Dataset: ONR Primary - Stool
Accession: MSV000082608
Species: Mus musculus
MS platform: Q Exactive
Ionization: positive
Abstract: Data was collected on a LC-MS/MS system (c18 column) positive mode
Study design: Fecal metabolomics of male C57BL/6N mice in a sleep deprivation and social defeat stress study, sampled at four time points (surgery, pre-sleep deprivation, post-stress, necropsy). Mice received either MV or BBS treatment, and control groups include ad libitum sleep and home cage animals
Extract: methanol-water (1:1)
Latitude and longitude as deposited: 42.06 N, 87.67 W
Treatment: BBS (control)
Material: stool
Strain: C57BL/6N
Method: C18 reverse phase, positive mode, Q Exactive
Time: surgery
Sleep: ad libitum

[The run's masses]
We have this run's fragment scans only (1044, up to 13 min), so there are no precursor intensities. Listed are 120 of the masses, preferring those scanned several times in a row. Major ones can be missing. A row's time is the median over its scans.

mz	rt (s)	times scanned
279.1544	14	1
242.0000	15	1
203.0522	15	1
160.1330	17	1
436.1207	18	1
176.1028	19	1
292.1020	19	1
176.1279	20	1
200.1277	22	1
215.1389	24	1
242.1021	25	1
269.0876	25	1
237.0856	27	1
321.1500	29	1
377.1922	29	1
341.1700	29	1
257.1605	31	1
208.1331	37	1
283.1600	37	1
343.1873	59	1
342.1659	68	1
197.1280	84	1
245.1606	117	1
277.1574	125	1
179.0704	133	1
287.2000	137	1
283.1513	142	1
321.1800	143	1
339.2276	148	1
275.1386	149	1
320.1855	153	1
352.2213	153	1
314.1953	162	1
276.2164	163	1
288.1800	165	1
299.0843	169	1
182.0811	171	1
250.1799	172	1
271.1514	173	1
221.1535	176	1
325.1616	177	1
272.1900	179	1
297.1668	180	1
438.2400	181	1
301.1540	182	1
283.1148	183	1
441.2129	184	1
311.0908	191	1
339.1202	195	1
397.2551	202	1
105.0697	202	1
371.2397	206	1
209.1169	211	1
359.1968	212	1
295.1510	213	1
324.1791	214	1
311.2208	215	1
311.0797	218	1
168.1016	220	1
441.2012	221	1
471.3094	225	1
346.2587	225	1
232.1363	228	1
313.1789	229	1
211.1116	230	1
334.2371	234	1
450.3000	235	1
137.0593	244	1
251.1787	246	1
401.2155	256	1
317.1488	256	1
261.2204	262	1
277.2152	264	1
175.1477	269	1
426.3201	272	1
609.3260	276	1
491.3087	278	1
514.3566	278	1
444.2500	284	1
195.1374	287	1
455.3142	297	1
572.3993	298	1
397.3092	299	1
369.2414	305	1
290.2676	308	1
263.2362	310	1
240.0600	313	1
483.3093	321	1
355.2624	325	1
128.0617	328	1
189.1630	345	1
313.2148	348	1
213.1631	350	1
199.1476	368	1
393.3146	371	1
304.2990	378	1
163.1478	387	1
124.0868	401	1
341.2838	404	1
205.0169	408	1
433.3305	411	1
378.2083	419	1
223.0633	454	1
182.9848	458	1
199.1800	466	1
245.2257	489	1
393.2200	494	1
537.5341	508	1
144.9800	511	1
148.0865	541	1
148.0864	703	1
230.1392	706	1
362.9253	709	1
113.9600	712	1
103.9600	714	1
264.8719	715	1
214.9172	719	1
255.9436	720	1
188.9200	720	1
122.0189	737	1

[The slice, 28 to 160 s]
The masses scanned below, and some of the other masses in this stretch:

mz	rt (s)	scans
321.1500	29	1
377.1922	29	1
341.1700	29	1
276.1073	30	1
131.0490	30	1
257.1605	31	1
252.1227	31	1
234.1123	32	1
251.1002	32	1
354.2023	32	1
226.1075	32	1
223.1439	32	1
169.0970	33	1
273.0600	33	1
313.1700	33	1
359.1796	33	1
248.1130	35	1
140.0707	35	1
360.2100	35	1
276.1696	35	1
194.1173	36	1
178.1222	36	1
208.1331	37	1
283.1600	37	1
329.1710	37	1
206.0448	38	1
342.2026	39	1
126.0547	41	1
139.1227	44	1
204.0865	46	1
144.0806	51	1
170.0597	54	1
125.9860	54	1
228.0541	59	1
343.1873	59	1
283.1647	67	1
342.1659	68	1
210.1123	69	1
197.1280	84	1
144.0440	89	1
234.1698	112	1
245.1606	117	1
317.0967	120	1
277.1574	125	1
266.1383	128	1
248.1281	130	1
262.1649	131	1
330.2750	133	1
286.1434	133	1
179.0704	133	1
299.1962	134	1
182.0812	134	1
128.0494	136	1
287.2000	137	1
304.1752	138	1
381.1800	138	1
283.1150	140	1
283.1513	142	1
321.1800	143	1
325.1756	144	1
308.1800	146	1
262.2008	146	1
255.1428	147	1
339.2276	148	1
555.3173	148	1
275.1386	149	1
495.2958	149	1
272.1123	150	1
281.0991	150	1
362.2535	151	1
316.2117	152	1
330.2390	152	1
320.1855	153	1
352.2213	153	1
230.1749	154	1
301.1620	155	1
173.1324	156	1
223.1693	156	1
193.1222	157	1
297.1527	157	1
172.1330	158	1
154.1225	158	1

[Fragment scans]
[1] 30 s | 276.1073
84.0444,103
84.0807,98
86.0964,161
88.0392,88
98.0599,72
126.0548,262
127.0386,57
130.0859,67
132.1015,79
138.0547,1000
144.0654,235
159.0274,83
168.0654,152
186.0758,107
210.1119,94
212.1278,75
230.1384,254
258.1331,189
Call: Composition C11H18NO7+; not identified further.
Structure candidates, most likely first:
CC(O)=NC1C2OCC(O2)C(O)C1OC(C)C(=O)O as [M+H]+ 0.18
N-Acetylmuramic Acid, CC(=O)NC1C(O)OC(CO)C(O)C1OC(C)C(=O)O as [M+H-H2O]+ 0.16
something else 0.66
Peak assignments:
84.0444 C4H6NO+
84.0807 C5H10N+
86.0964 C5H12N+
88.0392 C3H6NO2+
98.0599 C5H8NO+
126.0548 C6H8NO2+
127.0386 C6H7O3+
130.0859 C6H12NO2+
132.1015 C6H14NO2+
138.0547 C7H8NO2+
144.0654 C6H10NO3+
168.0654 C8H10NO3+
186.0758 C8H12NO4+ (loss of C3H6O3)

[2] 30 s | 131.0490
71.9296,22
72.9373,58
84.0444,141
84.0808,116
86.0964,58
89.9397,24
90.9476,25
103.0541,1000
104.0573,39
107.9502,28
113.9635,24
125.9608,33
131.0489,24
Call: Neutral losses: CO to 103.0541. Low-mass fragments fit 103.0541 C8H7+, 84.0808 C5H10N+.

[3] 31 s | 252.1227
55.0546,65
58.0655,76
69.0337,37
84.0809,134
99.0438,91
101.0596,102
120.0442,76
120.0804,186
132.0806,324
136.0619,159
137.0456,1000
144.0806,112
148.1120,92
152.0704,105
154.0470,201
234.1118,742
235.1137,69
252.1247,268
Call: Ion C13H18NO4+, likely [M+H]+ of C13H17NO4; structure open.
Peak assignments:
55.0546 C4H7+
58.0655 C3H8N+
84.0809 C5H10N+
99.0438 C5H7O2+
101.0596 C5H9O2+
120.0442 C7H6NO+
120.0804 C8H10N+
132.0806 C9H10N+
144.0806 C10H10N+
148.1120 C10H14N+
152.0704 C8H10NO2+
234.1118 C13H16NO3+ (loss of H2O)
252.1247 precursor

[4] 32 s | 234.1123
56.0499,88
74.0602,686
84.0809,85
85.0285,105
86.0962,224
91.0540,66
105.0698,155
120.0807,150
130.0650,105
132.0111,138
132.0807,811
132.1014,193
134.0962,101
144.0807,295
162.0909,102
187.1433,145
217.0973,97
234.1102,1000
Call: Comes out with scan 3, and together they fit one molecule, C13H17NO4, as [M+H]+ there and [M+H-H2O]+ here. Without that clue: Neutral losses: C5H7NO3 to 105.0698. Ranked ion formulas (unconfirmed): C13H16NO3+, score 0.74. Top candidate: [M+H]+ of C13H15NO3. If C13H16NO3+: assigned ions: 162.0909 C10H12NO+, 144.0807 C10H10N+, 134.0962 C9H12N+, 132.0807 C9H10N+, 130.0650 C9H8N+, 120.0807 C8H10N+, 105.0698 C8H9+, 91.0540 C7H7+, 86.0962 C5H12N+, 85.0285 C4H5O2+, 84.0809 C5H10N+, 74.0602 C3H8NO+, 56.0499 C3H6N+.

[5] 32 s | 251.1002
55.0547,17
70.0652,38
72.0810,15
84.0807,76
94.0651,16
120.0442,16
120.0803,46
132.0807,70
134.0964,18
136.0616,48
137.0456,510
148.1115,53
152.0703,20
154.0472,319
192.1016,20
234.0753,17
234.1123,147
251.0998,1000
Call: Tentative composition C10H16N2NaO4+.

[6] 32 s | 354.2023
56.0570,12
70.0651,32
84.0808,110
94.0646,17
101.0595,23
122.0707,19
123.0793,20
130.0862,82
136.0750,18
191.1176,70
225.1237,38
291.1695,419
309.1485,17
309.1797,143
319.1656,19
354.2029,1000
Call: Tentative composition C17H28N3O5+.
Peak assignments:
70.0651 C4H8N+
84.0808 C5H10N+
94.0646 C6H8N+
101.0595 C5H9O2+
122.0707 C6H8N3+
130.0862 C6H12NO2+
136.0750 C8H10NO+
191.1176 C11H15N2O+
225.1237 C11H17N2O3+
291.1695 C16H23N2O3+ (loss of CH5NO2)
309.1797 C16H25N2O4+ (loss of CH3NO)
319.1656 C17H23N2O4+ (loss of H2O + NH3)
354.2029 precursor

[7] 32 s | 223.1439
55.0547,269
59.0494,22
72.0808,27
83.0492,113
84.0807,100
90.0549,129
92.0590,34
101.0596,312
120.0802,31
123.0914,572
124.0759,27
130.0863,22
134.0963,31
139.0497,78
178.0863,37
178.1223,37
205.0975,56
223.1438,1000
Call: Tentative composition C12H19N2O2+.
Peak assignments:
55.0547 C4H7+
72.0808 C4H10N+
83.0492 C5H7O+
84.0807 C5H10N+
90.0549 C3H8NO2+
101.0596 C5H9O2+
120.0802 C8H10N+
123.0914 C7H11N2+
124.0759 C7H10NO+ (loss of C5H9NO)
134.0963 C9H12N+ (loss of C3H7NO2)
139.0497 C6H7N2O2+ (loss of C6H12)
178.0863 C10H12NO2+ (loss of C2H7N)
178.1223 C11H16NO+ (loss of CH3NO)
223.1438 precursor

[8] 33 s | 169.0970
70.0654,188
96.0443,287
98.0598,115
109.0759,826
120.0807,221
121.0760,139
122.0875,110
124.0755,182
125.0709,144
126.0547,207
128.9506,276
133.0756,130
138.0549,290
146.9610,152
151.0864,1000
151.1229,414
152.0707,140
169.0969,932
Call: Ion C8H13N2O2+, likely [M+H]+ of C8H12N2O2; structure open.
Peak assignments:
70.0654 C4H8N+ (loss of C4H5NO2)
96.0443 C5H6NO+ (loss of C3H7NO)
98.0598 C5H8NO+ (loss of C3H5NO)
109.0759 C6H9N2+ (loss of C2H4O2)
121.0760 C7H9N2+ (loss of CH4O2)
124.0755 C7H10NO+ (loss of CH3NO)
125.0709 C6H9N2O+ (loss of C2H4O)
126.0547 C6H8NO2+ (loss of C2H5N)
133.0756 C8H9N2+ (loss of 2 H2O)
138.0549 C7H8NO2+ (loss of CH5N)
151.0864 C8H11N2O+ (loss of H2O)
152.0707 C8H10NO2+ (loss of NH3)
169.0969 precursor

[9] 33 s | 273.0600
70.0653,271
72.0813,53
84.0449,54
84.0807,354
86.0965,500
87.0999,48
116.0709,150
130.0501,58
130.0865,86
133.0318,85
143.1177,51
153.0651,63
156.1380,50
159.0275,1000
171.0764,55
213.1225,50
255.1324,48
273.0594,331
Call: Ion C10H10N4NaO4+, likely [M+Na]+ of C10H10N4O4; structure open.
Structure candidates for C10H10N4O4 [M+Na]+, most likely first:
O=c1[nH]cnc2c1ncn2C1OC(CO)C2OC21 0.10
O=c1[nH]cnc2c1ncn2C1OC(CO)=CC1O 0.04
O=c1[nH]cnc2c1ncn2C1C=C(O)C(CO)O1 (in silico) 0.03
something else 0.83
Peak assignments:
70.0653 C4H8N+
84.0449 C4H6NO+
130.0501 C5H8NO3+
153.0651 C7H9N2O2+
159.0275 C5H4N4NaO+
273.0594 precursor

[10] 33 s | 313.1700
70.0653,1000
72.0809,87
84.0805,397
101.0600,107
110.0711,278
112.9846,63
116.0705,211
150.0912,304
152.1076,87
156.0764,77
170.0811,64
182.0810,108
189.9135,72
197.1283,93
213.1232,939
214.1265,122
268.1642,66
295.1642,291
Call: Low-mass fragments fit 156.0764 C6H10N3O2+, 150.0912 C9H12NO+, 116.0705 C5H10NO2+, 110.0711 C5H8N3+, 101.0600 C5H9O2+, 84.0805 C5H10N+, 72.0809 C4H10N+, 70.0653 C4H8N+. Commonly read as 110.0711 (histidine immonium), 84.0805 (lysine or pipecolate immonium), 70.0653 (proline immonium), though other structures fit.

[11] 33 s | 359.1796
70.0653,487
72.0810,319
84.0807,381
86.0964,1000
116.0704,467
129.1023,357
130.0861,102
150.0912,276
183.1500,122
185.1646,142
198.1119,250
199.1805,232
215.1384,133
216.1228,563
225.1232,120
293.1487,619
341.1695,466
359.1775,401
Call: Tentative composition C16H27N2O7+. This scan alone may not settle the call.
Peak assignments:
70.0653 C4H8N+
72.0810 C4H10N+
84.0807 C5H10N+
86.0964 C5H12N+
116.0704 C5H10NO2+
129.1023 C6H13N2O+
130.0861 C6H12NO2+
150.0912 C9H12NO+
185.1646 C10H21N2O+
198.1119 C10H16NO3+
199.1805 C11H23N2O+
215.1384 C10H19N2O3+
216.1228 C10H18NO4+
225.1232 C11H17N2O3+
293.1487 C15H21N2O4+
341.1695 C16H25N2O6+ (loss of H2O)
359.1775 precursor

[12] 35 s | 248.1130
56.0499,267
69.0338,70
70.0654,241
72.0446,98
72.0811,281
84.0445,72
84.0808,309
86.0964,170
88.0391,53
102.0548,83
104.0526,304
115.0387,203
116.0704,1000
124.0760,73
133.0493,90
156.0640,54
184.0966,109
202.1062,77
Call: Ion C10H18NO6+, likely [M+H]+ of C10H17NO6; structure open.
Structure candidates for C10H17NO6 [M+H]+, most likely first:
O=C(O)C1CCCN1C1OCC(O)C(O)C1O 0.11
O=C(O)C1CCCN1C1OC(CO)C(O)C1O (in silico) 0.07
O=C(OC1C(CO)OC(O)C1O)C1CCCN1 0.05
something else 0.77
Peak assignments:
56.0499 C3H6N+
69.0338 C4H5O+
70.0654 C4H8N+
72.0446 C3H6NO+
72.0811 C4H10N+
84.0445 C4H6NO+
84.0808 C5H10N+
86.0964 C5H12N+
88.0391 C3H6NO2+
102.0548 C4H8NO2+
115.0387 C5H7O3+
116.0704 C5H10NO2+
124.0760 C7H10NO+
133.0493 C5H9O4+
184.0966 C9H14NO3+ (loss of CH2O2 + H2O)
202.1062 C9H16NO4+ (loss of CH2O2)

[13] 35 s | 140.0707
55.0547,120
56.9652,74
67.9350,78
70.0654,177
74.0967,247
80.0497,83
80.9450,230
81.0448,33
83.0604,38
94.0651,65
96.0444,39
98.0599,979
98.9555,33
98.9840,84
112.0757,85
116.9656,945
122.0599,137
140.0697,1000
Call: Composition C7H10NO2+; not identified further.

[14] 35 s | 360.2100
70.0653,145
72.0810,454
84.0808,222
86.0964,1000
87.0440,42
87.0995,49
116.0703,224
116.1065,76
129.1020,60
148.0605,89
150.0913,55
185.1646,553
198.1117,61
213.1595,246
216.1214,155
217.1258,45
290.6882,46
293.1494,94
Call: Ion C16H30N3O6+, likely [M+H]+ of C16H29N3O6; structure open. Class: Polypeptides.
Structure candidates for C16H29N3O6 [M+H]+, most likely first:
Val-Ile-Glu, CCC(C)C(NC(=O)C(N)C(C)C)C(=O)NC(CCC(=O)O)C(=O)O 0.06
Leu-Val-Glu, CC(C)CC(N)C(=O)NC(C(=O)NC(CCC(=O)O)C(=O)O)C(C)C 0.04
Ile-Val-Glu, CCC(C)C(N)C(=O)NC(C(=O)NC(CCC(=O)O)C(=O)O)C(C)C 0.04
something else 0.86
Peak assignments:
70.0653 C4H8N+
72.0810 C4H10N+
84.0808 C5H10N+
86.0964 C5H12N+
87.0440 C4H7O2+
116.0703 C5H10NO2+
116.1065 C6H14NO+
129.1020 C6H13N2O+
148.0605 C5H10NO4+
150.0913 C9H12NO+
185.1646 C10H21N2O+
198.1117 C10H16NO3+
213.1595 C11H21N2O2+
293.1494 C15H21N2O4+

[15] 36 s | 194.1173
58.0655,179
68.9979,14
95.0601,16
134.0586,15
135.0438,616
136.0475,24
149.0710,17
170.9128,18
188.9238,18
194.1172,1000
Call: Ion C11H16NO2+, likely [M]+ of C11H16NO2; structure open.
Structure candidates for C11H16NO2 [M]+, most likely first:
(4-carboxyphenyl)methyl-trimethylazanium, C[N+](C)(C)Cc1ccc(C(=O)O)cc1 0.29
(3-carboxyphenyl)methyl-trimethylazanium, C[N+](C)(C)Cc1cccc(C(=O)O)c1 0.03
something else 0.68
Peak assignments:
58.0655 C3H8N+
135.0438 C8H7O2+ (loss of C3H9N)
194.1172 precursor

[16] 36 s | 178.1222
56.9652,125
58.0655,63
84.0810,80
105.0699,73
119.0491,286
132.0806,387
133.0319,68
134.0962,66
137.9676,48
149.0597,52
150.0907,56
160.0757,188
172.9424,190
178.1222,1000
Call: Ion C11H16NO+, likely [M+H]+ of C11H15NO; structure open. This scan alone may not settle the call.
Peak assignments:
58.0655 C3H8N+
84.0810 C5H10N+ (loss of C6H6O)
105.0699 C8H9+ (loss of C3H7NO)
119.0491 C8H7O+ (loss of C3H9N)
132.0806 C9H10N+ (loss of C2H6O)
134.0962 C9H12N+ (loss of C2H4O)
150.0907 C9H12NO+ (loss of C2H4)
178.1222 precursor

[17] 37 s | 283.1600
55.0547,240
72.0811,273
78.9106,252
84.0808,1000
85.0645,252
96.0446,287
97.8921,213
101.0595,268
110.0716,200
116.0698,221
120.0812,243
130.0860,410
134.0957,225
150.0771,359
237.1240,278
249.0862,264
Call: Low-mass fragments fit 120.0812 C8H10N+, 116.0698 C5H10NO2+, 96.0446 C5H6NO+, 84.0808 C5H10N+, 72.0811 C4H10N+, 55.0547 C4H7+. Commonly read as 120.0812 (phenylalanine immonium), 84.0808 (lysine or pipecolate immonium), though other structures fit.

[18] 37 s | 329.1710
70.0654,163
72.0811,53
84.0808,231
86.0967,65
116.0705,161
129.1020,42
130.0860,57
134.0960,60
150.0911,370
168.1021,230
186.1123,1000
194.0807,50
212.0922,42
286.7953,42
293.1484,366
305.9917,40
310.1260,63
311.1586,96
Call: Ion C15H25N2O6+, likely [M+H]+ of C15H24N2O6; structure open. Class: Carboxylic acids and derivatives.
Peak assignments:
70.0654 C4H8N+
72.0811 C4H10N+
84.0808 C5H10N+
86.0967 C5H12N+
116.0705 C5H10NO2+
129.1020 C6H13N2O+
130.0860 C6H12NO2+
134.0960 C9H12N+
150.0911 C9H12NO+
168.1021 C9H14NO2+
186.1123 C9H16NO3+
194.0807 C10H12NO3+
212.0922 C10H14NO4+
293.1484 C15H21N2O4+ (loss of 2 H2O)
311.1586 C15H23N2O5+ (loss of H2O)

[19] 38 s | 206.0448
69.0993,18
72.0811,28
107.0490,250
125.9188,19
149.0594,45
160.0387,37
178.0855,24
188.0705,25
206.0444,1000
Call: Ion C10H8NO4+, likely [M+H]+ of C10H7NO4; structure open.
Structure candidates for C10H7NO4 [M+H]+, most likely first:
xanthurenic acid, O=C(O)c1cc(O)c2cccc(O)c2n1 0.06
6-hydroxykynurenic acid, O=C(O)c1cc(=O)c2cc(O)ccc2[nH]1 0.04
something else 0.90
Peak assignments:
107.0490 C7H7O+ (loss of C3HNO3)
160.0387 C9H6NO2+ (loss of CH2O2)
206.0444 precursor

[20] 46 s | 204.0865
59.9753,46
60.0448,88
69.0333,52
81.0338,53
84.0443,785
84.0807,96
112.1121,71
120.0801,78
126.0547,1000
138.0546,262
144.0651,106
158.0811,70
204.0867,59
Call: Level 2: N-acetylglucosamine | C8H15NO6 | [M+H-H2O]+ | CC(O)=NC1C(O)OC(CO)C(O)C1O.
Peak assignments:
60.0448 C2H6NO+
69.0333 C4H5O+
81.0338 C5H5O+
84.0443 C4H6NO+
126.0547 C6H8NO2+ (loss of C2H6O3)
138.0546 C7H8NO2+
144.0651 C6H10NO3+ (loss of C2H4O2)
204.0867 precursor

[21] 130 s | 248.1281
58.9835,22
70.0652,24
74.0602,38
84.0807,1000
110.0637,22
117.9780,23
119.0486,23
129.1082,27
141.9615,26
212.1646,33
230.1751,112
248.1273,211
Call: Tentative composition C14H18NO3+.
Peak assignments:
84.0807 C5H10N+
248.1273 precursor

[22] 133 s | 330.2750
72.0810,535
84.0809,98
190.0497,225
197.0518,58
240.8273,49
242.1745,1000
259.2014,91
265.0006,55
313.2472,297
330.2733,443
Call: Ion C17H36N3O3+, likely [M+H]+ of C17H35N3O3; structure open.
Structure candidates for C17H35N3O3 [M+H]+, most likely first:
NCCCCNCCCNC(=O)CCCCCCCCC(=O)O (in silico) 0.14
NCCCNCCCCNC(=O)CCCCCCCCC(=O)O (in silico) 0.07
something else 0.79
Peak assignments:
72.0810 C4H10N+
84.0809 C5H10N+
242.1745 C13H24NO3+ (loss of C4H12N2)
259.2014 C13H27N2O3+ (loss of C4H9N)
313.2472 C17H33N2O3+ (loss of NH3)
330.2733 precursor

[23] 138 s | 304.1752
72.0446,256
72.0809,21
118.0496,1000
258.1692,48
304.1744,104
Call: Tentative composition C14H26NO6+.
Structure candidates for C14H25NO6 [M+H]+, most likely first:
CC(C)(C)OC(=O)CN(CC(=O)O)CC(=O)OC(C)(C)C 0.23
something else 0.77
Peak assignments:
72.0446 C3H6NO+
118.0496 C4H8NO3+
258.1692 C13H24NO4+ (loss of CH2O2)
304.1744 precursor

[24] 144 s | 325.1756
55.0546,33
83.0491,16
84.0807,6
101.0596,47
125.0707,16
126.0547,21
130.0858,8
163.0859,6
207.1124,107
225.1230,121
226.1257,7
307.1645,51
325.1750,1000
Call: Tentative composition C16H25N2O5+.
Peak assignments:
55.0546 C4H7+
83.0491 C5H7O+
84.0807 C5H10N+
101.0596 C5H9O2+
125.0707 C6H9N2O+
126.0547 C6H8NO2+
130.0858 C6H12NO2+
163.0859 C9H11N2O+
207.1124 C11H15N2O2+
225.1230 C11H17N2O3+
307.1645 C16H23N2O4+ (loss of H2O)
325.1750 precursor

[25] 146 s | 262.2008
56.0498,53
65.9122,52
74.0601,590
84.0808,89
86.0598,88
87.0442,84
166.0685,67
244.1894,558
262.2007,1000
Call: Ion C13H28NO4+, likely [M+H]+ of C13H27NO4; structure open.
Peak assignments:
56.0498 C3H6N+
74.0601 C3H8NO+
84.0808 C5H10N+
86.0598 C4H8NO+
87.0442 C4H7O2+
244.1894 C13H26NO3+ (loss of H2O)
262.2007 precursor

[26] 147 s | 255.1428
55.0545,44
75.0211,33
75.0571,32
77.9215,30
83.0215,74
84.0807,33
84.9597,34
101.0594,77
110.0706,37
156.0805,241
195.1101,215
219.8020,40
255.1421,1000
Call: Low-mass fragments fit 110.0706 C5H8N3+, 101.0594 C5H9O2+, 84.0807 C5H10N+, 55.0545 C4H7+. Commonly read as 110.0706 (histidine immonium), though other structures fit.

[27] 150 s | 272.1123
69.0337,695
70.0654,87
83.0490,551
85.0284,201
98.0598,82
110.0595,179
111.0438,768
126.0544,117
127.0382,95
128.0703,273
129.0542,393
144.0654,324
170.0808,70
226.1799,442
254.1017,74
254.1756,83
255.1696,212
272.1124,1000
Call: Composition C12H18NO6+; not identified further.
Peak assignments:
69.0337 C4H5O+
70.0654 C4H8N+
83.0490 C5H7O+
85.0284 C4H5O2+
98.0598 C5H8NO+
110.0595 C6H8NO+
111.0438 C6H7O2+
126.0544 C6H8NO2+
127.0382 C6H7O3+
128.0703 C6H10NO2+
129.0542 C6H9O3+
144.0654 C6H10NO3+
170.0808 C8H12NO3+
254.1017 C12H16NO5+ (loss of H2O)
272.1124 precursor

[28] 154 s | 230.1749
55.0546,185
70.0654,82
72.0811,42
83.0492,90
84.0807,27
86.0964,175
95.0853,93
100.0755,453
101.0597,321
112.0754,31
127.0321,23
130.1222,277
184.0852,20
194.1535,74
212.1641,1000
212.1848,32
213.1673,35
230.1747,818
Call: Composition C12H24NO3+; not identified further.
Peak assignments:
55.0546 C4H7+
70.0654 C4H8N+
72.0811 C4H10N+
83.0492 C5H7O+
86.0964 C5H12N+
95.0853 C7H11+
100.0755 C5H10NO+
101.0597 C5H9O2+
130.1222 C7H16NO+
194.1535 C12H20NO+ (loss of 2 H2O)
212.1641 C12H22NO2+ (loss of H2O)
230.1747 precursor

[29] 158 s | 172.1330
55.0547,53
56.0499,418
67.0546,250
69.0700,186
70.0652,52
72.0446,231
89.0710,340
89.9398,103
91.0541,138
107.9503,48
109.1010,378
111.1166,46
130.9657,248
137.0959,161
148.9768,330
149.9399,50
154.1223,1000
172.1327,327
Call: Ion C9H18NO2+, likely [M+H]+ of C9H17NO2; structure open.
Structure candidates for C9H17NO2 [M+H]+, most likely first:
gabapentin, NCC1(CC(=O)O)CCCCC1 0.35
something else 0.65
Peak assignments:
55.0547 C4H7+
56.0499 C3H6N+
67.0546 C5H7+
69.0700 C5H9+
70.0652 C4H8N+
72.0446 C3H6NO+
91.0541 C7H7+
109.1010 C8H13+ (loss of CH5NO2)
111.1166 C8H15+ (loss of CH3NO2)
137.0959 C9H13O+ (loss of H2O + NH3)
154.1223 C9H16NO+ (loss of H2O)
172.1327 precursor

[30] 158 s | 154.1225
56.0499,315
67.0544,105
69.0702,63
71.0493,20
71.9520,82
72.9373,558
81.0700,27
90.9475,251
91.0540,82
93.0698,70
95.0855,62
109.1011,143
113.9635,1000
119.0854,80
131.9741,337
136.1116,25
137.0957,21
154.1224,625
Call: Composition C9H16NO+; not identified further. Much of the strong signal is not assigned to this ion.

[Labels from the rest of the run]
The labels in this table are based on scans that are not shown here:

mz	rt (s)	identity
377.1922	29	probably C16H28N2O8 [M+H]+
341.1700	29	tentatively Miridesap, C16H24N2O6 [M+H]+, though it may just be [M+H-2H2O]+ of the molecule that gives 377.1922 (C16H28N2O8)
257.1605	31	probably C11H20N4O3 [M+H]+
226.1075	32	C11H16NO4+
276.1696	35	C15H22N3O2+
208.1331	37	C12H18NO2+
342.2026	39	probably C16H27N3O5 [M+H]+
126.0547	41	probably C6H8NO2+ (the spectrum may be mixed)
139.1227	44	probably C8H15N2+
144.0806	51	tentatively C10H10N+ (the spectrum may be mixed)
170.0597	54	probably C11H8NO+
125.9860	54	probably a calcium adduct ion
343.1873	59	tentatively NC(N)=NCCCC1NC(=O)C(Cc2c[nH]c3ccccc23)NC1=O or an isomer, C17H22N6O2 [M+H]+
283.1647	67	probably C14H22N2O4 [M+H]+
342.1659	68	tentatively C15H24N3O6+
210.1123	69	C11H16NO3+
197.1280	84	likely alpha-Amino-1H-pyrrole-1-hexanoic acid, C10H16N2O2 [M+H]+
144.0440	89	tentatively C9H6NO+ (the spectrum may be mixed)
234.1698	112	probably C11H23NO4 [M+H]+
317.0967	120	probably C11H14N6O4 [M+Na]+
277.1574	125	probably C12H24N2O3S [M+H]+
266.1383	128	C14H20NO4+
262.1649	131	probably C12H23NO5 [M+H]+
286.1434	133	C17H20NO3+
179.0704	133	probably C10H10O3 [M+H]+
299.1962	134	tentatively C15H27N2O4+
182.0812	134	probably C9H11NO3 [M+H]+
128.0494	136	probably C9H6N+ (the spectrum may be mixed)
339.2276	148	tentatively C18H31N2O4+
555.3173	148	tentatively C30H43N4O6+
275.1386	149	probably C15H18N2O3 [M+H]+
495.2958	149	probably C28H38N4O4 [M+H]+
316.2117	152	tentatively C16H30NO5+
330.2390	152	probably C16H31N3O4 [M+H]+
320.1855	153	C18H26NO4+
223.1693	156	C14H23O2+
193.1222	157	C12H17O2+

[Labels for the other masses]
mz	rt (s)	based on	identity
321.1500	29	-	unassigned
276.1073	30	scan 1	C11H18NO7+
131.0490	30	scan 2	unassigned
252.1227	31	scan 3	probably C13H17NO4 [M+H]+
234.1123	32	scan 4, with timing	probably [M+H-H2O]+ of the molecule that gives 252.1227 (C13H17NO4)
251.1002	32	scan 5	tentatively C10H16N2NaO4+
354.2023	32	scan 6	tentatively C17H28N3O5+
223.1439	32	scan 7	tentatively C12H19N2O2+
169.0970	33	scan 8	probably C8H12N2O2 [M+H]+
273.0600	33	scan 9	probably C10H10N4O4 [M+Na]+
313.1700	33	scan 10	unassigned
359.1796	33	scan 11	tentatively C16H27N2O7+
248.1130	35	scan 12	probably C10H17NO6 [M+H]+
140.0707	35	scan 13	probably C7H10NO2+
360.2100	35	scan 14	probably C16H29N3O6 [M+H]+
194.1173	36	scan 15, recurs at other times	probably C11H16NO2 [M]+ (perhaps background, or a peak's tail)
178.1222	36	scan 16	probably C11H15NO [M+H]+
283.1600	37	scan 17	unassigned
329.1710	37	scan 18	probably C15H24N2O6 [M+H]+
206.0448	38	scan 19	probably C10H7NO4 [M+H]+
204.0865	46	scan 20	putatively N-acetylglucosamine, C8H15NO6 [M+H-H2O]+
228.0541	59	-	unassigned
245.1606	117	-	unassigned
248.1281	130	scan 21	tentatively C14H18NO3+
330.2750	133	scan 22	probably C17H35N3O3 [M+H]+
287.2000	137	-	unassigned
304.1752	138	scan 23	tentatively C14H26NO6+
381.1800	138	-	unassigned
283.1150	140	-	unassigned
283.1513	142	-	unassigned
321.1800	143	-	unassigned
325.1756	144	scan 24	tentatively C16H25N2O5+
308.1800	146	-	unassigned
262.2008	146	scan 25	probably C13H27NO4 [M+H]+
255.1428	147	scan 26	unassigned
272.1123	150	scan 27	C12H18NO6+
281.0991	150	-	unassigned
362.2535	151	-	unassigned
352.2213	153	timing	probably [M+Na]+ of the molecule that gives 330.2390 (C16H31N3O4)
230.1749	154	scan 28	C12H24NO3+
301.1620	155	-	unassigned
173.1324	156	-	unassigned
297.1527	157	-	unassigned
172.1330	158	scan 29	probably C9H17NO2 [M+H]+
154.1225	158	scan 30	probably C9H16NO+ (the spectrum may be mixed)

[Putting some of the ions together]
- At 31 s, 2 masses probably come from one molecule, C13H17NO4: 252.1227 [M+H]+ and 234.1123 [M+H-H2O]+.
- At 152 s, 2 masses probably come from one molecule, C16H31N3O4: 330.2390 [M+H]+ and 352.2213 [M+Na]+.